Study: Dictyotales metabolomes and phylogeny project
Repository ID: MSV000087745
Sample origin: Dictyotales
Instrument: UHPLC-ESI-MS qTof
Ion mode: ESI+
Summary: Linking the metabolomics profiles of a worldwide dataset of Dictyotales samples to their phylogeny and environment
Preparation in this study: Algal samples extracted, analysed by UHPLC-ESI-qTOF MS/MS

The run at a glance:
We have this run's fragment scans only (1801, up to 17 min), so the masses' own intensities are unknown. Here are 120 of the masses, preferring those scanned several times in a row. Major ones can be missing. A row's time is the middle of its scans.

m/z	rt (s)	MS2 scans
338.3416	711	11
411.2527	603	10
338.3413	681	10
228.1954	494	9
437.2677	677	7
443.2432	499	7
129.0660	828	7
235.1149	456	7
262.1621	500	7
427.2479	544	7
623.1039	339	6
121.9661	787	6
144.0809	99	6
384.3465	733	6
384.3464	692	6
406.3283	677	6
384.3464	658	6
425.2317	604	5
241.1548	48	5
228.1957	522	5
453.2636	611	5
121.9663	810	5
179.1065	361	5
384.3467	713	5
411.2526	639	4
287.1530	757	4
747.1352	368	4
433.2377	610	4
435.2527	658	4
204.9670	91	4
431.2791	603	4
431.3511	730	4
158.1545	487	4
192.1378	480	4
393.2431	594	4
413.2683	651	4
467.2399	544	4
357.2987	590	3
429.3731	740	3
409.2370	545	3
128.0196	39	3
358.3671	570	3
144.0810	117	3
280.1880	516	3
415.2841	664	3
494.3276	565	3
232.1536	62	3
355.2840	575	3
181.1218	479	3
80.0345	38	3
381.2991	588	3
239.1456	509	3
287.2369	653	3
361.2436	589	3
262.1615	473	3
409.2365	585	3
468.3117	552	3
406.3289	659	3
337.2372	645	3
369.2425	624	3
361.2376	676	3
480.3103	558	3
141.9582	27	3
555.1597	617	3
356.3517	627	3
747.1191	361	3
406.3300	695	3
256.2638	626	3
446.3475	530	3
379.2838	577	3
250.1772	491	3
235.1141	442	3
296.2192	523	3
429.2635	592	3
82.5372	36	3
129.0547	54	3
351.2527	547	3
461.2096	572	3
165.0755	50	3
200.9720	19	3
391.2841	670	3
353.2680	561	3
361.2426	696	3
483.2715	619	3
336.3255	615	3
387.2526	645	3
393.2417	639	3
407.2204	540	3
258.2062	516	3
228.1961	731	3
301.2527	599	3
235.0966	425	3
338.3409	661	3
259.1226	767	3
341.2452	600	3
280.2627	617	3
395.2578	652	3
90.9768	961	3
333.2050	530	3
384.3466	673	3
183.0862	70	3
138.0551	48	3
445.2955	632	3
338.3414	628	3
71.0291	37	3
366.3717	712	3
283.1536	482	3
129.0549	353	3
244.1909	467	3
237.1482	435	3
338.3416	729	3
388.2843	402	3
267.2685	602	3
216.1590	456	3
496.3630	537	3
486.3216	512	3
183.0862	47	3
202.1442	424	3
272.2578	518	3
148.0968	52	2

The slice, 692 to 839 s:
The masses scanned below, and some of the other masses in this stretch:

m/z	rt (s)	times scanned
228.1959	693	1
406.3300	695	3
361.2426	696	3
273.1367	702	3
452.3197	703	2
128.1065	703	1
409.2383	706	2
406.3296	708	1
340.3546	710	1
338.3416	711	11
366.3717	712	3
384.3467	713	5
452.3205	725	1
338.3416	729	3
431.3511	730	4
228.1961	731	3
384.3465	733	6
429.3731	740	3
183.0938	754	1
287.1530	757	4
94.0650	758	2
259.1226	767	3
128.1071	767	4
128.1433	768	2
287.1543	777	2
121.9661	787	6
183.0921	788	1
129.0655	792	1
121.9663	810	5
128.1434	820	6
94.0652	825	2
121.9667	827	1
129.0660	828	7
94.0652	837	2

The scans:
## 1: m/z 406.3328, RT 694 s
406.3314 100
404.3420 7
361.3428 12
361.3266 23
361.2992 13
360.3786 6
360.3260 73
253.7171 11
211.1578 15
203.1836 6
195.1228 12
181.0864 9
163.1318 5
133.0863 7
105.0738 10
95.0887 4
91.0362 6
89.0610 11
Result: Ion C25H44NO3+, likely [M+H]+ of C25H43NO3; structure open. This scan alone may not settle the call. (p = 0.72)

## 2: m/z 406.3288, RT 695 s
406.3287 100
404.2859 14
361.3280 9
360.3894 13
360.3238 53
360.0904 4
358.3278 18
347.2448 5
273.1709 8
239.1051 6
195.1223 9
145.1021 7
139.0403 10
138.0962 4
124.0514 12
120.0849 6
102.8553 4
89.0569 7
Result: Mass differences fit CH2O2 to 360.3238, CH4S to 358.3278.

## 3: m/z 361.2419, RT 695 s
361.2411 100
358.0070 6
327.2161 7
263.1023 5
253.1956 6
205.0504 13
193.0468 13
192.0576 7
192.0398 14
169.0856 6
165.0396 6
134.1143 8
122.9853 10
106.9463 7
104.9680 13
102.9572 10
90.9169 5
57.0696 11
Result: Small ions: 57.0696 C4H9+.

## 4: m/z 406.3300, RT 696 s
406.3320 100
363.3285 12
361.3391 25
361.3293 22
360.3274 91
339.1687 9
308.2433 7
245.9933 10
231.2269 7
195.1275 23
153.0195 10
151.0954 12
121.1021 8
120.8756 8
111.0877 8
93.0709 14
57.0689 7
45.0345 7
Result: Candidate ion formulas, none certain: C25H44NO3+ 0.13.

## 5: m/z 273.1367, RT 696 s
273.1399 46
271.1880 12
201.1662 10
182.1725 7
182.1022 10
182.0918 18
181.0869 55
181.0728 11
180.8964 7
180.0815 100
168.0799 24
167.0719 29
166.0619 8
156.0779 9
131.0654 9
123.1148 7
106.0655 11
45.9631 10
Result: Ion C19H17N2+, likely [M+H]+ of C19H16N2; structure open. This scan alone may not settle the call. (p = 0.75)

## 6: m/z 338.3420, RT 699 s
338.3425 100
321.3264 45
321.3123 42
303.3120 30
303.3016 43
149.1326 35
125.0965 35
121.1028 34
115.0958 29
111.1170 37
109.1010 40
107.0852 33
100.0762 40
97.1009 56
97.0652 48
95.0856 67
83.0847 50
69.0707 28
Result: Ion C22H44NO+, likely [M+H]+ of C22H43NO; structure open. (p = 0.85) Class: Fatty Acyls.

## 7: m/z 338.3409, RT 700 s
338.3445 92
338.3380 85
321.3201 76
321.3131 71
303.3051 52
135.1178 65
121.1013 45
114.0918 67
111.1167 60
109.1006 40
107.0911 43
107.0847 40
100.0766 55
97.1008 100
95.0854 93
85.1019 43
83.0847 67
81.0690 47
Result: Ion C22H44NO+, likely [M+H]+ of C22H43NO; structure open. (p = 0.94)

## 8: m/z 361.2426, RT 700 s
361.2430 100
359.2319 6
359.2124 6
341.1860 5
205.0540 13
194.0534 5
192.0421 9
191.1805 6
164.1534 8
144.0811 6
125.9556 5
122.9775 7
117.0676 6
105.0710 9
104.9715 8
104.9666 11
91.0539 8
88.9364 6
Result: Small ions: 144.0811 C10H10N+, 91.0539 C7H7+. Possible markers: 91.0539 (benzyl or tropylium).

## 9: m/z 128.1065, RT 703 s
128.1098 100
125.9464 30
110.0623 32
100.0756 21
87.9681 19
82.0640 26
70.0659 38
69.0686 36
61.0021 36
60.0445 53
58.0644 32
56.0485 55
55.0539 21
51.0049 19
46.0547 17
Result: Ion formula C7H14NO+; adduct and structure open. (p = 0.95)

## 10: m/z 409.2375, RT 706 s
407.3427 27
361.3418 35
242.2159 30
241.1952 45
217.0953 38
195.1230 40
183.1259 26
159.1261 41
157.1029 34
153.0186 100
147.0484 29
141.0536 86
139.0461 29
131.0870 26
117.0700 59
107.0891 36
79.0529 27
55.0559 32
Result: Small ions: 117.0700 C9H9+.

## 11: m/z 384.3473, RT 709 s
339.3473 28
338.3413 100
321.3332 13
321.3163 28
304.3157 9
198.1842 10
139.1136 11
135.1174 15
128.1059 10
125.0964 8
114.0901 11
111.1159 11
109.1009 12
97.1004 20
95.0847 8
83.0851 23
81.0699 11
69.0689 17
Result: Ion formula C23H46NO3+; adduct and structure open. (p = 0.98)

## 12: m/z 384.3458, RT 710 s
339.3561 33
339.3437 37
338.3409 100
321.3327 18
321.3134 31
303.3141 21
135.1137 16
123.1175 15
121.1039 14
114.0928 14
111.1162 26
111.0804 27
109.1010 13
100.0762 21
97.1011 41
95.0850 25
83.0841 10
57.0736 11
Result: Ion formula C23H46NO3+; adduct and structure open. (p = 0.99)

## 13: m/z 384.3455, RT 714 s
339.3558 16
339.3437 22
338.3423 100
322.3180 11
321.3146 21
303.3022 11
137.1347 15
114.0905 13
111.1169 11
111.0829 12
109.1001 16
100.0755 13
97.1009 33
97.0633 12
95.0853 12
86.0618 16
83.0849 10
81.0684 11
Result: Ion formula C23H46NO3+; adduct and structure open. (p = 0.99)

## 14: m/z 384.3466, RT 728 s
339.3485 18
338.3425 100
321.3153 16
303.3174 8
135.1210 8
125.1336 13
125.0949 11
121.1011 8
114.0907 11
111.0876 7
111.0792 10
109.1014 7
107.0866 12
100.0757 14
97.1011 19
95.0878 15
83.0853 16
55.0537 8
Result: Ion formula C23H46NO3+; adduct and structure open. (p = 0.99)

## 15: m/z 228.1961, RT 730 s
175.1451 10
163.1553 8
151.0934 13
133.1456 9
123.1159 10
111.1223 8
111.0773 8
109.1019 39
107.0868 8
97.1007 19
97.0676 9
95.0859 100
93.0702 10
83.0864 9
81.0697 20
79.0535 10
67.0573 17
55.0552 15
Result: Ion formula C13H26NO2+; adduct and structure open. (p = 0.96)

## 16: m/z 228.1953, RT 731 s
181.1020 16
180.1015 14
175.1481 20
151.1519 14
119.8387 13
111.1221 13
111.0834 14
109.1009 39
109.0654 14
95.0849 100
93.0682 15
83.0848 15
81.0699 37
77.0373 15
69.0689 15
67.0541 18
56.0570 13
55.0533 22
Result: Ion formula C13H26NO2+; adduct and structure open. (p = 0.99).
Structure candidates for C13H25NO2 [M+H]+, most likely first: 0.14 1-(heptan-2-ylamino)cyclopentane-1-carboxylic acid, CCCCCC(C)NC1(C(=O)O)CCCC1; 0.86 other

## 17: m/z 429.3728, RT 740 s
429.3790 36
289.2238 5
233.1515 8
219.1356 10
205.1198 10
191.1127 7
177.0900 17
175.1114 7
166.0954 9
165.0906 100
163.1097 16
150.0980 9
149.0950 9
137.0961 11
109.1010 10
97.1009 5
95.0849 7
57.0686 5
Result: Ion formula C29H49O2+; adduct and structure open. (p = 0.95)

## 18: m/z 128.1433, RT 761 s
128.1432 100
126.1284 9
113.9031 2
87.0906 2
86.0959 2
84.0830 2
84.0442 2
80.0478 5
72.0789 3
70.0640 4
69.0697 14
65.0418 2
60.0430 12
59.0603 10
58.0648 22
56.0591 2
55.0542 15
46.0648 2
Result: Ion C8H18N+, likely [M+H]+ of C8H17N; structure open. (p = 0.94)

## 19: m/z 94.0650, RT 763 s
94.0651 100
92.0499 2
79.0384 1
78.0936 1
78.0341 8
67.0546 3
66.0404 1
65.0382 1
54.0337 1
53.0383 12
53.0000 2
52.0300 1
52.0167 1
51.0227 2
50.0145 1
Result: Ion formula C6H8N+; adduct and structure open. (p = 1.00)

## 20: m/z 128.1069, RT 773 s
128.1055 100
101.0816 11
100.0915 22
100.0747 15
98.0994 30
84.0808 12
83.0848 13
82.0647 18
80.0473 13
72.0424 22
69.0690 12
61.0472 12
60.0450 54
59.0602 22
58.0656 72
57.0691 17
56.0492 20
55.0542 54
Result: Ion formula C7H14NO+; adduct and structure open. (p = 1.00).
Structure candidates for C7H13NO [M+H]+, most likely first: 0.12 N-Cyclohexylformamide, O=CNC1CCCCC1; 0.88 other

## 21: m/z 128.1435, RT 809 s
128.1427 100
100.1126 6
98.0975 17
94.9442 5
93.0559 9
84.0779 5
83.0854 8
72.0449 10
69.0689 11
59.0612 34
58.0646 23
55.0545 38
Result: Ion C8H18N+, likely [M+H]+ of C8H17N; structure open. (p = 0.91)

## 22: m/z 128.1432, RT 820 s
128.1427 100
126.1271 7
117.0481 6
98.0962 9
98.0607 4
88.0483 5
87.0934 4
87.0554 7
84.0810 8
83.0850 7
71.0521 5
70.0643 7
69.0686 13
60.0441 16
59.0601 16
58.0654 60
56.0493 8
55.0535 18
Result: Ion C8H18N+, likely [M+H]+ of C8H17N; structure open. (p = 0.94)

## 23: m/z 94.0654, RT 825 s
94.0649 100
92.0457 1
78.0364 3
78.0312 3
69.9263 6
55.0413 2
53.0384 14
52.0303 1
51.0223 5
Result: Ion formula C6H8N+; adduct and structure open. (p = 1.00)

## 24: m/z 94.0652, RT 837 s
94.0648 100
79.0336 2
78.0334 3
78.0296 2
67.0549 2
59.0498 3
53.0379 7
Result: Ion formula C6H8N+; adduct and structure open. (p = 0.96)

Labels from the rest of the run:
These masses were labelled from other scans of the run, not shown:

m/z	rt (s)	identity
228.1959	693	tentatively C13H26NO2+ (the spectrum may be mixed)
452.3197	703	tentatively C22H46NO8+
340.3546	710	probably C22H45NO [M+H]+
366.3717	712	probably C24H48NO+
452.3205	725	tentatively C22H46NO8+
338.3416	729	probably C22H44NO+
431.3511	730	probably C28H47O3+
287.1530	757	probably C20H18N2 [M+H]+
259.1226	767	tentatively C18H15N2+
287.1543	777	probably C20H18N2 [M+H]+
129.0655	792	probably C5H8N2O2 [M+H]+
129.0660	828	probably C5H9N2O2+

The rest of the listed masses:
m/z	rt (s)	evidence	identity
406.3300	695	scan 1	probably C25H43NO3 [M+H]+
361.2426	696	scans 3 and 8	no label
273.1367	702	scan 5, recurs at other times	probably C19H16N2 [M+H]+ (perhaps background, or a peak's tail)
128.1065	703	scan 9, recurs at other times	C7H14NO+ (perhaps background, or a peak's tail)
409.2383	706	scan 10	no label
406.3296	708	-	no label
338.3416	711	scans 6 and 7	probably C22H43NO [M+H]+
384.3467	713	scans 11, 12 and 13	C23H46NO3+
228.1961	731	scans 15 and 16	C13H26NO2+
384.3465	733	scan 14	C23H46NO3+
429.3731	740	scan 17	C29H49O2+
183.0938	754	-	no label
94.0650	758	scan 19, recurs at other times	C6H8N+ (perhaps background, or a peak's tail)
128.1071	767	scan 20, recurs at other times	C7H14NO+ (perhaps background, or a peak's tail)
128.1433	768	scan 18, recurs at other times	probably C8H17N [M+H]+ (perhaps background, or a peak's tail)
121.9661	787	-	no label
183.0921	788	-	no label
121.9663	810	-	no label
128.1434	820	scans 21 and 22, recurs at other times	probably C8H17N [M+H]+ (perhaps background, or a peak's tail)
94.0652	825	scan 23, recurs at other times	C6H8N+ (perhaps background, or a peak's tail)
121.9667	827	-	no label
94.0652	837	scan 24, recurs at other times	C6H8N+ (perhaps background, or a peak's tail)